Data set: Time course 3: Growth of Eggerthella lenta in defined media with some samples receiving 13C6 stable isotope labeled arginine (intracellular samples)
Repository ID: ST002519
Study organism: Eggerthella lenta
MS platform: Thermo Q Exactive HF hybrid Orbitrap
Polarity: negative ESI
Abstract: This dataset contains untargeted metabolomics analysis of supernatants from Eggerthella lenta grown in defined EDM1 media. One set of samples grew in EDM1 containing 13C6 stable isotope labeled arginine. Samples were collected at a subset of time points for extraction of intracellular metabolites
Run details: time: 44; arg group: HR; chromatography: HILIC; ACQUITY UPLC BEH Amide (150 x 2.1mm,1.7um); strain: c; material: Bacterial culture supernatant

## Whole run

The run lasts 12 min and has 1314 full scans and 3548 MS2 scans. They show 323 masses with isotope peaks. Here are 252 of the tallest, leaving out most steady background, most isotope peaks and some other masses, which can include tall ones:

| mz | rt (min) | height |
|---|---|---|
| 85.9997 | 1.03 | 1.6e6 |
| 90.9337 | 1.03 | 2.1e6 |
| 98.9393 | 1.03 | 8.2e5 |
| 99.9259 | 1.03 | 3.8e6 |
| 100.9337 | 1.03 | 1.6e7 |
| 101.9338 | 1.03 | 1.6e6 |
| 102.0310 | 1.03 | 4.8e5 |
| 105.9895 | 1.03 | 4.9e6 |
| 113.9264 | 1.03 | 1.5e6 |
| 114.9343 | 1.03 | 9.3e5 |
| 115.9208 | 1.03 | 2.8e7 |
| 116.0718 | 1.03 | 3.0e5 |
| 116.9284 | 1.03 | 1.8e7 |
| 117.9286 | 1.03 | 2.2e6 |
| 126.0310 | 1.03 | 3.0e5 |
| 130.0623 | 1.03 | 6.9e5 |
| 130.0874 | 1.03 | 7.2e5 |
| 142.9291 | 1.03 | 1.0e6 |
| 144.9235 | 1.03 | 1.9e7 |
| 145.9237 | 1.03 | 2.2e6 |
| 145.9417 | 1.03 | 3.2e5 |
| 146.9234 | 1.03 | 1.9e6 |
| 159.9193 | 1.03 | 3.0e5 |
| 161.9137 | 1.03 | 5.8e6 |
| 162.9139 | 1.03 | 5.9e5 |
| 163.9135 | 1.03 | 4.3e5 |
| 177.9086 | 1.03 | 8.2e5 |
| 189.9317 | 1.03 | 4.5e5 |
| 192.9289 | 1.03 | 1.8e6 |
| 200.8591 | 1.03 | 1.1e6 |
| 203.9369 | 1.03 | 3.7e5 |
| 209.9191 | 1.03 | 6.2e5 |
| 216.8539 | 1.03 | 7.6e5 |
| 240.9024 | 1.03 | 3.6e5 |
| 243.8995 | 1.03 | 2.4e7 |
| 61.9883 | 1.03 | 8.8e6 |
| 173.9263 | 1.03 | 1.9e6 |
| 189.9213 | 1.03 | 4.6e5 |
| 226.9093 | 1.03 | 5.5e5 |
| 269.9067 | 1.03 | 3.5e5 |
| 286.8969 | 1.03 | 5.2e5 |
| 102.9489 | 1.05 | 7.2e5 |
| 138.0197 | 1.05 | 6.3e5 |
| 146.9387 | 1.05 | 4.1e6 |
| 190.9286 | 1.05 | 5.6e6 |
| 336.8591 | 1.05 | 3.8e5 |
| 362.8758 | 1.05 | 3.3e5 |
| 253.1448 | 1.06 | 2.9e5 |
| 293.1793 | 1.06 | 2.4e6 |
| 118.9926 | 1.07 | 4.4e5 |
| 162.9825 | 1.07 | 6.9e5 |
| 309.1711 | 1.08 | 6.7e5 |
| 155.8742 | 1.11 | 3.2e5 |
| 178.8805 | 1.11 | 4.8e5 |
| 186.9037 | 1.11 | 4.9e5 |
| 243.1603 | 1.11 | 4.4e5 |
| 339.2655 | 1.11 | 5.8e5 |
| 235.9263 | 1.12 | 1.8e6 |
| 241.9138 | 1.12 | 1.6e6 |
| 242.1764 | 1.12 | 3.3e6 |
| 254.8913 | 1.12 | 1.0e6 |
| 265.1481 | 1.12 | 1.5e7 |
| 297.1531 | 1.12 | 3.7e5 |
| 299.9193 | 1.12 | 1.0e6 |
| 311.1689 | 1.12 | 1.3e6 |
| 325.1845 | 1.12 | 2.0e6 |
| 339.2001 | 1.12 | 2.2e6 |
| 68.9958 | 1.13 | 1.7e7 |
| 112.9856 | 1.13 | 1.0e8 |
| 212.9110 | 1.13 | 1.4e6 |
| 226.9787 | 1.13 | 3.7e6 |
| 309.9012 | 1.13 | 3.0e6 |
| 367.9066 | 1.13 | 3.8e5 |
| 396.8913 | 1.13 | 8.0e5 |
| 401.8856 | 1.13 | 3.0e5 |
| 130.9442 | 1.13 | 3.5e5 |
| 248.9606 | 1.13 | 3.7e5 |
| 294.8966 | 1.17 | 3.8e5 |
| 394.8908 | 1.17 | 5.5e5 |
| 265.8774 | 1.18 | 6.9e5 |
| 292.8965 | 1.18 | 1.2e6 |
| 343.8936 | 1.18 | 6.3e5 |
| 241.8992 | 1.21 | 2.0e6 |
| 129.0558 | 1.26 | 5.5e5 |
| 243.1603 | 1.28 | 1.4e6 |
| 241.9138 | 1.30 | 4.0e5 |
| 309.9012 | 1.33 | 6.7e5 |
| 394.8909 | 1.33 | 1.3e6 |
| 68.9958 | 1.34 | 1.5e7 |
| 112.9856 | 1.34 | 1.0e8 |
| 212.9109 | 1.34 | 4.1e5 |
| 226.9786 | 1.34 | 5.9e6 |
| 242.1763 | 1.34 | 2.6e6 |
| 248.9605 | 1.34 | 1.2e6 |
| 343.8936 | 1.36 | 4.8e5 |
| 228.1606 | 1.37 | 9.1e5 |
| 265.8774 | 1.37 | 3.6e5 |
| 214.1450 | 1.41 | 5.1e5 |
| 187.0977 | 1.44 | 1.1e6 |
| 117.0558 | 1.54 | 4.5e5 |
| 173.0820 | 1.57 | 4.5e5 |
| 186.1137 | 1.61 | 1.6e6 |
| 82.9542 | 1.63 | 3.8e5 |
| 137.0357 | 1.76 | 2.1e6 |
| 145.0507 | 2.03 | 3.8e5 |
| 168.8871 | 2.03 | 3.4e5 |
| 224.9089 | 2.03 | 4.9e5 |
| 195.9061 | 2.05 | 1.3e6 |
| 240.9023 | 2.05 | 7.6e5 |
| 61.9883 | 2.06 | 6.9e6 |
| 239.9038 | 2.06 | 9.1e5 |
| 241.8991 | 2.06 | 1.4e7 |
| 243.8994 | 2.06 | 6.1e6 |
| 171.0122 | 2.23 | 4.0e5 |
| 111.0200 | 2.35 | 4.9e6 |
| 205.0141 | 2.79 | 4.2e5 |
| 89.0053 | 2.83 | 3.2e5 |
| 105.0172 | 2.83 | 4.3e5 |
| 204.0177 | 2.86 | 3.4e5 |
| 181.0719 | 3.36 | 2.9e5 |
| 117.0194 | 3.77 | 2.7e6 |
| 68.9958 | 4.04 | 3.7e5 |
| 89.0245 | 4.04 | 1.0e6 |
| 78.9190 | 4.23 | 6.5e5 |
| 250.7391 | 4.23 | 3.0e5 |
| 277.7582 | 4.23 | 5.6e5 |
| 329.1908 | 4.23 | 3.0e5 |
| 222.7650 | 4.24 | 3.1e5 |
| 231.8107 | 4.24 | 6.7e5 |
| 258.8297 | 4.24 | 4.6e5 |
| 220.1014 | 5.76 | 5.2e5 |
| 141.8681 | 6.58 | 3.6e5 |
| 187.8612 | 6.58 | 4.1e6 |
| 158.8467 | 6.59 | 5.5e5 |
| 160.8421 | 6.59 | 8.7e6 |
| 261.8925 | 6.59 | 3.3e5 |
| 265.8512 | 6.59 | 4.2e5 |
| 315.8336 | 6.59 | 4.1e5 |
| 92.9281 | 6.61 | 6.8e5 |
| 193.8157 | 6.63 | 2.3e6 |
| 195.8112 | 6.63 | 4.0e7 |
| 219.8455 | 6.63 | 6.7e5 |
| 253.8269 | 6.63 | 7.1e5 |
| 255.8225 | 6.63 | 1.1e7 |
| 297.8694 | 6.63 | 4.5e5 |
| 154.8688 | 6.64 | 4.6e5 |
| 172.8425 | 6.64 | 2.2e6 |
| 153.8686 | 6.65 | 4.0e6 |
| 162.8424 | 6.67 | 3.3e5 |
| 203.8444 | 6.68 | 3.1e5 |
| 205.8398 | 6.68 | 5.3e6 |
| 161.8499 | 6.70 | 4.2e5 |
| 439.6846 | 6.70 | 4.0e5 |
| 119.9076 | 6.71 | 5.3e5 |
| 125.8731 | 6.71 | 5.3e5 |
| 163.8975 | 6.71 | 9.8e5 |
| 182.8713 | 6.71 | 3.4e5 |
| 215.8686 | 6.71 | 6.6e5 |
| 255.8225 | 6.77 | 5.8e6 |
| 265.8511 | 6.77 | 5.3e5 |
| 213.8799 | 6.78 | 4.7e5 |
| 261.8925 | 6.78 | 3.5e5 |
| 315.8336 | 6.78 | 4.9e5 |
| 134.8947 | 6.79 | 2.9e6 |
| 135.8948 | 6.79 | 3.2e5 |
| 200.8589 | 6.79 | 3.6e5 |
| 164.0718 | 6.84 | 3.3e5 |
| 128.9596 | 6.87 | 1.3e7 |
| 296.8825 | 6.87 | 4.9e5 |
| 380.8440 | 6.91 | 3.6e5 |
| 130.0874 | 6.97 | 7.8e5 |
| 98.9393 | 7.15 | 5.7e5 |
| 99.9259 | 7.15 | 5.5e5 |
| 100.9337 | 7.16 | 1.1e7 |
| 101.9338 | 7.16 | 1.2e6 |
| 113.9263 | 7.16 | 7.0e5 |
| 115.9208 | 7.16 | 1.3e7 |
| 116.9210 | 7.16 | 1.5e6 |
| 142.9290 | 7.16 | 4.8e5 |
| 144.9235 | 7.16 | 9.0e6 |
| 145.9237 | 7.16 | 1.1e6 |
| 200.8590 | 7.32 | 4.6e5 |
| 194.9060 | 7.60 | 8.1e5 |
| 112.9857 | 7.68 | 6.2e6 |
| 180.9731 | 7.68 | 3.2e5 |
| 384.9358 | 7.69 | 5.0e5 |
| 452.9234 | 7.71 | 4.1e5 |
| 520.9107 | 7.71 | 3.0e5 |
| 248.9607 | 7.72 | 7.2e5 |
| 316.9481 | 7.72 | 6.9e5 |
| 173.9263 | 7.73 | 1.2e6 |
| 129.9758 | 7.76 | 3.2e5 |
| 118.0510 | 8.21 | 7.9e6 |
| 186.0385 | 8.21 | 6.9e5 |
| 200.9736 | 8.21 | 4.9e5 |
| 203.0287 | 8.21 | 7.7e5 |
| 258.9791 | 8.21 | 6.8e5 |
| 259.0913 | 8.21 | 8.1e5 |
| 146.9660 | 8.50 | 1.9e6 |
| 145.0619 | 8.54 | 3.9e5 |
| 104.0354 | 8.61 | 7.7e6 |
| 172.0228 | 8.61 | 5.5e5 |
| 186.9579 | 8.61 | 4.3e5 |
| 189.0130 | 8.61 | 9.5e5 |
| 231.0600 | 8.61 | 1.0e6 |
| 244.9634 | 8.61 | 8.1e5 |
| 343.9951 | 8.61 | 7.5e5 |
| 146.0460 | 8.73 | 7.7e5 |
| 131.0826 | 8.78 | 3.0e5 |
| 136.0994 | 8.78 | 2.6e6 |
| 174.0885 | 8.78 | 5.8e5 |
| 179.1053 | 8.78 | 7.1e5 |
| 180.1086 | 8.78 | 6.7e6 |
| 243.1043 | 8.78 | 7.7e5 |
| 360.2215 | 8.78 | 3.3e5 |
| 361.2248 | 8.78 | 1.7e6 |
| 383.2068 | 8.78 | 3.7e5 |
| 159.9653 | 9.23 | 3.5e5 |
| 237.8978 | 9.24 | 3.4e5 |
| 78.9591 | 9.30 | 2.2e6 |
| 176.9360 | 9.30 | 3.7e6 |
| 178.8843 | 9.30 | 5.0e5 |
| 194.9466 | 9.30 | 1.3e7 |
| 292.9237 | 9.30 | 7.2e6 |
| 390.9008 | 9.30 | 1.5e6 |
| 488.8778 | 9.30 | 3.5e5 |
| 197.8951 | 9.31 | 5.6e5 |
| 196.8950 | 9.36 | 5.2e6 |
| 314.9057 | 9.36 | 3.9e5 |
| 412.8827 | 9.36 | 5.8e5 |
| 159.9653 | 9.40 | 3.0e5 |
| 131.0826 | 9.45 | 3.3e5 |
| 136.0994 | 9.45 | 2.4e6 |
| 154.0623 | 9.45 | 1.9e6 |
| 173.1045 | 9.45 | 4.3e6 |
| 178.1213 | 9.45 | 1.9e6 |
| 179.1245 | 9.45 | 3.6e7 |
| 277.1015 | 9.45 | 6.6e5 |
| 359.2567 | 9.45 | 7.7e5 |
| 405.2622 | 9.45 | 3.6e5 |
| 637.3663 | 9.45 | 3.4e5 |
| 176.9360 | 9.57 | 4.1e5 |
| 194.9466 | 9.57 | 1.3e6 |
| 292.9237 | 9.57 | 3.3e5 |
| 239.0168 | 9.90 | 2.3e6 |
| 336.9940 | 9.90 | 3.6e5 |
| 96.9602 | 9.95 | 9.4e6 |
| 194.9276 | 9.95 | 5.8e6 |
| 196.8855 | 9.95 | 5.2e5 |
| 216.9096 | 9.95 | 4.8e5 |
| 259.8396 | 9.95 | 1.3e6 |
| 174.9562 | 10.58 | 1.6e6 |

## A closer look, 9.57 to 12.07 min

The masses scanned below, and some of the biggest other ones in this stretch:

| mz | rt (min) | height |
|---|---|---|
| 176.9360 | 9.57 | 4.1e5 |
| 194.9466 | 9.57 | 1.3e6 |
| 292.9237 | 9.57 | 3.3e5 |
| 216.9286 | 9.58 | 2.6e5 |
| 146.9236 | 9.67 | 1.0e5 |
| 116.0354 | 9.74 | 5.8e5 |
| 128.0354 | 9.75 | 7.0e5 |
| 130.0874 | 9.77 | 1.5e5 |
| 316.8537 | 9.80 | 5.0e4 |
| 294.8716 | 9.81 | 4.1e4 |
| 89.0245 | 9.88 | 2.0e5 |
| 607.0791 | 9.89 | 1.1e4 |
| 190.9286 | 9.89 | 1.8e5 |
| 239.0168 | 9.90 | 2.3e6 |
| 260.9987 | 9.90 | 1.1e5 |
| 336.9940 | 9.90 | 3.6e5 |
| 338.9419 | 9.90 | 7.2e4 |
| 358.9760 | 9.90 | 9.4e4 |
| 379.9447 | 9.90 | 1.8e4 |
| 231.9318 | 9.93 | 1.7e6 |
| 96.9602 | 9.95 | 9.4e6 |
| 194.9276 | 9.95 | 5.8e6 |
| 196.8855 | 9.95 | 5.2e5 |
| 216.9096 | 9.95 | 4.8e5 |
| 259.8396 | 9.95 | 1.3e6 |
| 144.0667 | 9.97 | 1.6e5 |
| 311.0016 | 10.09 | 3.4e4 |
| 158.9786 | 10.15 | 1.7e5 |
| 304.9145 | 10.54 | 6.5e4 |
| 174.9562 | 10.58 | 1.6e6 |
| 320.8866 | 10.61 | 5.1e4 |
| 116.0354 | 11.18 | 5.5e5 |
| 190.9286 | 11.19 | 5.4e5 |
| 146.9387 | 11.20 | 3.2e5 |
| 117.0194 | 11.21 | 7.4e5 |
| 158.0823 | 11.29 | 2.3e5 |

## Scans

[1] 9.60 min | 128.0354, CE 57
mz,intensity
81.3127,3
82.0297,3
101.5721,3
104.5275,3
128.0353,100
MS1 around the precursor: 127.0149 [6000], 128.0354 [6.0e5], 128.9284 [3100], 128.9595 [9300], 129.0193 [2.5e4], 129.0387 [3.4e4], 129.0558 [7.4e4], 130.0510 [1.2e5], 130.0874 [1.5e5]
The ion is C5H6NO3-. A better scan would help confirm this.

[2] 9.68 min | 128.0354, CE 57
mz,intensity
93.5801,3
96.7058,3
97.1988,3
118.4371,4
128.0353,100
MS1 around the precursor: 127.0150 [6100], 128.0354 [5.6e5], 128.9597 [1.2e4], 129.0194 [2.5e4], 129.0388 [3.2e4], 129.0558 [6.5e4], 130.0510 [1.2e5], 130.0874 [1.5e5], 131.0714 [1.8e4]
The ion is C5H6NO3-. A better scan would help confirm this.

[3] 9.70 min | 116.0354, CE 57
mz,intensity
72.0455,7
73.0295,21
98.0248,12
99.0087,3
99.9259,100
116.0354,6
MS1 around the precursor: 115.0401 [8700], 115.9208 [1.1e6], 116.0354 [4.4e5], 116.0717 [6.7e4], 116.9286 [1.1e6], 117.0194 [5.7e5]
The ion is C4H6NO3-. Some main peaks are unassigned, so the spectrum may be mixed. The spectrum may be mixed.

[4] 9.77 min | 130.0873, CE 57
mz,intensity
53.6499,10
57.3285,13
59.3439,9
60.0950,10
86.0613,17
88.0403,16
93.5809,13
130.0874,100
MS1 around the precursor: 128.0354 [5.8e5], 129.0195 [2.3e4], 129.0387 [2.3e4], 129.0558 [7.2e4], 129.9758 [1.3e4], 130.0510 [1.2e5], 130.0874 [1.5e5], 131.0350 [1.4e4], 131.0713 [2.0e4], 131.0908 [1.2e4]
The ion is C6H12NO2-.

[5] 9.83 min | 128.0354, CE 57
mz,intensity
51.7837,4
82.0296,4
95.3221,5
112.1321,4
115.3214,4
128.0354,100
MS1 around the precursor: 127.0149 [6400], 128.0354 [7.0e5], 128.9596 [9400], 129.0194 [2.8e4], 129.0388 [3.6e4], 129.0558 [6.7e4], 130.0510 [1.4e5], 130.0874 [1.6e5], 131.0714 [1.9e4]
The ion is C5H6NO3-. A better scan would help confirm this.

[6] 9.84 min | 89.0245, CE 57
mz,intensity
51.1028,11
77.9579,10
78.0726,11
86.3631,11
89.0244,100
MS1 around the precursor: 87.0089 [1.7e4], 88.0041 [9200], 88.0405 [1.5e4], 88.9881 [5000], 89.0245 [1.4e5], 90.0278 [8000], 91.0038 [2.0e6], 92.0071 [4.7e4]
Ion formula probably C3H5O3-. A better scan would help confirm this.

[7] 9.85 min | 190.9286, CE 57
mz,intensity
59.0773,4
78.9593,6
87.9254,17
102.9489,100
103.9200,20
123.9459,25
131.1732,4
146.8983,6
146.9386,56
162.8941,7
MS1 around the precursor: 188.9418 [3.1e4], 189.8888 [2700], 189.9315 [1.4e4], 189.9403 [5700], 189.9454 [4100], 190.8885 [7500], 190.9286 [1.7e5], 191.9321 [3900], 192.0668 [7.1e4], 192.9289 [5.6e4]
Reads as inorganic or metal-containing ion.

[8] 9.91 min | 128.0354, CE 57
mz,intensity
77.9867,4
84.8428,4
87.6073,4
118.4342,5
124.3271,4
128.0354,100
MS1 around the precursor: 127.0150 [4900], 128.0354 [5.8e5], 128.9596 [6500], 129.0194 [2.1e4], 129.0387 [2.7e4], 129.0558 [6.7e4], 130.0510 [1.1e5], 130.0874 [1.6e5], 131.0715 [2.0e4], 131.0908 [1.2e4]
Ion formula probably C5H6NO3-. A better scan would help confirm this.

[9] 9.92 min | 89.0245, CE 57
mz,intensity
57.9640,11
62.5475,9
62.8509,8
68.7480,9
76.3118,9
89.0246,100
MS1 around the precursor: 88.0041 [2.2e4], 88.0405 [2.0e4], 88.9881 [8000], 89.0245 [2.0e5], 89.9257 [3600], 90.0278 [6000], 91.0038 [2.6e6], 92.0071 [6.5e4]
The ion is C3H5O3-. A better scan would help confirm this.

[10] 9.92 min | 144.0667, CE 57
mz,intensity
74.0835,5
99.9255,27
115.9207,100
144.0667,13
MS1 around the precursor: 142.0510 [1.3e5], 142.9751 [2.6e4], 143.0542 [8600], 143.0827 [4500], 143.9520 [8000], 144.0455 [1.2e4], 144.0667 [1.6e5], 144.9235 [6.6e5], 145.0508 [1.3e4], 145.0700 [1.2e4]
The ion is C6H10NO3-. A better scan would help confirm this. Some main peaks are unassigned, so the spectrum may be mixed.

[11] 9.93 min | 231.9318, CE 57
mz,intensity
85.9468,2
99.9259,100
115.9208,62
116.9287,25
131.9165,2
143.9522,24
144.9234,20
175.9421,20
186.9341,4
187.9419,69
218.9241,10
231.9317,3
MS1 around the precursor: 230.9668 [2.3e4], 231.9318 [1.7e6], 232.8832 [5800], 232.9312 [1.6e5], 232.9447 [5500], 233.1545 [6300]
Reads as inorganic or metal-containing ion.

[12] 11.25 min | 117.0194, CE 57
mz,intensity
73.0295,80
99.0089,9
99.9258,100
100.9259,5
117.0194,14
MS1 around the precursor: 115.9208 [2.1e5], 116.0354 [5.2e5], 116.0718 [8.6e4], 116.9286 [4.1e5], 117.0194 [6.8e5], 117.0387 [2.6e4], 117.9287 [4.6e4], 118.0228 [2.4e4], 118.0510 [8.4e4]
Likely Succinic acid, O=C(O)CCC(=O)O (C4H6O4, [M-H]-).

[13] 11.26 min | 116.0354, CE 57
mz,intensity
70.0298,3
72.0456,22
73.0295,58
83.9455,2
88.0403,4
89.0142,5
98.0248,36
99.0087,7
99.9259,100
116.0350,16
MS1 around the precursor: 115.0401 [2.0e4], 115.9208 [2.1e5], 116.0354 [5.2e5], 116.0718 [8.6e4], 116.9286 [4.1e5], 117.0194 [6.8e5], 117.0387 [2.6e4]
The ion is C4H6NO3-.
Peak formulas, by exact mass:
72.0456 C3H6NO- loss of CO2
73.0295 C3H5O2- loss of HNCO
98.0248 C4H4NO2- loss of H2O
99.0087 C4H3O3- loss of NH3
116.0350 precursor

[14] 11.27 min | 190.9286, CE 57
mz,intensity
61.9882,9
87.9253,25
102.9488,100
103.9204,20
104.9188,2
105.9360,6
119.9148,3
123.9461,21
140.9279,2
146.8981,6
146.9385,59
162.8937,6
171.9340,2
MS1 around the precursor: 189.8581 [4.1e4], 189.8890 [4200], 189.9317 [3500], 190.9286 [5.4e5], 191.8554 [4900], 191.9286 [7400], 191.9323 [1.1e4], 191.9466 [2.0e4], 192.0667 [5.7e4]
Reads as inorganic or metal-containing ion.

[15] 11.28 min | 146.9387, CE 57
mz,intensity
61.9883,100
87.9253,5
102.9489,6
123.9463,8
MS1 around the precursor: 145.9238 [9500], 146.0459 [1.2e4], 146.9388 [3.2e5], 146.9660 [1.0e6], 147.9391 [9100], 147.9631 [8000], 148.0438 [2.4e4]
Reads as inorganic or metal-containing ion. The spectrum may be mixed.

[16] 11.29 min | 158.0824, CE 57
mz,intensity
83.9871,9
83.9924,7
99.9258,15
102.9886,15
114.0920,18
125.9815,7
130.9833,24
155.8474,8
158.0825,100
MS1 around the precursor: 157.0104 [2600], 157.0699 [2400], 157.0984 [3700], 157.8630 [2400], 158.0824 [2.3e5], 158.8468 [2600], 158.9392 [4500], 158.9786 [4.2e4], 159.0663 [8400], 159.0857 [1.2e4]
The ion is C7H12NO3-. A better scan would help confirm this.

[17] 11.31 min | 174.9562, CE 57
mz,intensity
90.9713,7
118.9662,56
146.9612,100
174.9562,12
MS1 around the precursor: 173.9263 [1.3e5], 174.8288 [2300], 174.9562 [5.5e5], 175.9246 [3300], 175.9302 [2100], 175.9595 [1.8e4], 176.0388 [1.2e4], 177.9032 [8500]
Reads as calcium adduct ion (CaC3H3O6-).

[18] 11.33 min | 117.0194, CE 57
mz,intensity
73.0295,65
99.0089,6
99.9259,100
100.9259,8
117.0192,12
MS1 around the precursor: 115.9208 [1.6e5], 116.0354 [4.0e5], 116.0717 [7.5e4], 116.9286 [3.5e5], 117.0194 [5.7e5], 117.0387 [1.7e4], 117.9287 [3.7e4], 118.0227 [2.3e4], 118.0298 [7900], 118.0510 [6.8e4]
Likely Succinic acid, O=C(O)CCC(=O)O (C4H6O4, [M-H]-).

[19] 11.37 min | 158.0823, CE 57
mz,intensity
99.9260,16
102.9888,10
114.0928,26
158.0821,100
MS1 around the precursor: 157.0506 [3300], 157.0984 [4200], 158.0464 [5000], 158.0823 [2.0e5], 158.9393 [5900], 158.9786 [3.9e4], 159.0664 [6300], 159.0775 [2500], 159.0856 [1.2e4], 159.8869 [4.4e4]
Likely formula C7H13NO3 ([M-H]-, ion C7H12NO3-).

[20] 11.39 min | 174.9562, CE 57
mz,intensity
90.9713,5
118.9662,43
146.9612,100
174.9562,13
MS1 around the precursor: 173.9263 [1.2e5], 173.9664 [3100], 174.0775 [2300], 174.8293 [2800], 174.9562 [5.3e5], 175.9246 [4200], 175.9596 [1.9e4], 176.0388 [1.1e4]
Reads as calcium adduct ion (CaC3H3O6-).

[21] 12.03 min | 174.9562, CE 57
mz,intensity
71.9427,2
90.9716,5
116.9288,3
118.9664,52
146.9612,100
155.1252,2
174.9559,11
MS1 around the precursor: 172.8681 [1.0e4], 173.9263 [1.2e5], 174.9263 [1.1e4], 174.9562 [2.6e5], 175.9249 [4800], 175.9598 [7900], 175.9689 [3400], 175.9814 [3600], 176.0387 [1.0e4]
Reads as calcium adduct ion (CaC3H3O6-).

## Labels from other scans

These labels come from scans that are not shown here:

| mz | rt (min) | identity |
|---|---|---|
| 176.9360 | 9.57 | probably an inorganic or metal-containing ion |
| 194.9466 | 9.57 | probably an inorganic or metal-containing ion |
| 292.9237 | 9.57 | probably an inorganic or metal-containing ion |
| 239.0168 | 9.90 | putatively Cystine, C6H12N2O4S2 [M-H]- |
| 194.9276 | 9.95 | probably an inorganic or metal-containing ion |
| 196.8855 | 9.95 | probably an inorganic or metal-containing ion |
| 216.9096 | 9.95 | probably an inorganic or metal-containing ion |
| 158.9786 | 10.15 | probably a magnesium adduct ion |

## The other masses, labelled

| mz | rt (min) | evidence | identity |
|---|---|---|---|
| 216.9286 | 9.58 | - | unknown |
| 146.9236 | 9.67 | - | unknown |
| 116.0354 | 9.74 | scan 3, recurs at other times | probably C4H6NO3- (the spectrum may be mixed) (perhaps background, or a peak's tail) |
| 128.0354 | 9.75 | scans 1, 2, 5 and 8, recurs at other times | probably C5H6NO3- (perhaps background, or a peak's tail) |
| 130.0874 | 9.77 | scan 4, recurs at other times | probably C6H12NO2- (perhaps background, or a peak's tail) |
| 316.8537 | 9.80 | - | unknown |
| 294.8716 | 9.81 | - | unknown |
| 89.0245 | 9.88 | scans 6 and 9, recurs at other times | tentatively C3H5O3- (perhaps background, or a peak's tail) |
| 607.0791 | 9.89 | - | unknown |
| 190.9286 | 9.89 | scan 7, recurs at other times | probably an inorganic or metal-containing ion (perhaps background, or a peak's tail) |
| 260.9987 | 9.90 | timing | probably [M+Na-2H]- of the molecule that gives 239.0168 (putatively Cystine) |
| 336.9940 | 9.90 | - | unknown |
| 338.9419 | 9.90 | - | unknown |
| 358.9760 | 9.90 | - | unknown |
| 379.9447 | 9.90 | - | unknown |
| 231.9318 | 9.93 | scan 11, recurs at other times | probably an inorganic or metal-containing ion (perhaps background, or a peak's tail) |
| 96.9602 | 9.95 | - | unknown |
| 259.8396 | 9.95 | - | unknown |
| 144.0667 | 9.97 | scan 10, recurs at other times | probably C6H10NO3- (the spectrum may be mixed) (perhaps background, or a peak's tail) |
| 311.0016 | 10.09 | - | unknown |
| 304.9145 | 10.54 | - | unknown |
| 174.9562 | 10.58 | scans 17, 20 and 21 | probably a calcium adduct ion |
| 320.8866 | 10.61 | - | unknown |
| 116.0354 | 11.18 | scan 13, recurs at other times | C4H6NO3- (perhaps background, or a peak's tail) |
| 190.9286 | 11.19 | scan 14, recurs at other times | probably an inorganic or metal-containing ion (perhaps background, or a peak's tail) |
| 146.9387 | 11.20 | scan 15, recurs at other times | probably an inorganic or metal-containing ion (perhaps background, or a peak's tail) |
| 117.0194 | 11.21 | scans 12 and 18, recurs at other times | likely Succinic acid, C4H6O4 [M-H]- (perhaps background, or a peak's tail) |
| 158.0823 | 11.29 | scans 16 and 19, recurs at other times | probably C7H13NO3 [M-H]- (perhaps background, or a peak's tail) |

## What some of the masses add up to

- At 9.90 min, 2 masses probably come from one molecule, putatively Cystine (C6H12N2O4S2): 239.0168 [M-H]- and 260.9987 [M+Na-2H]-.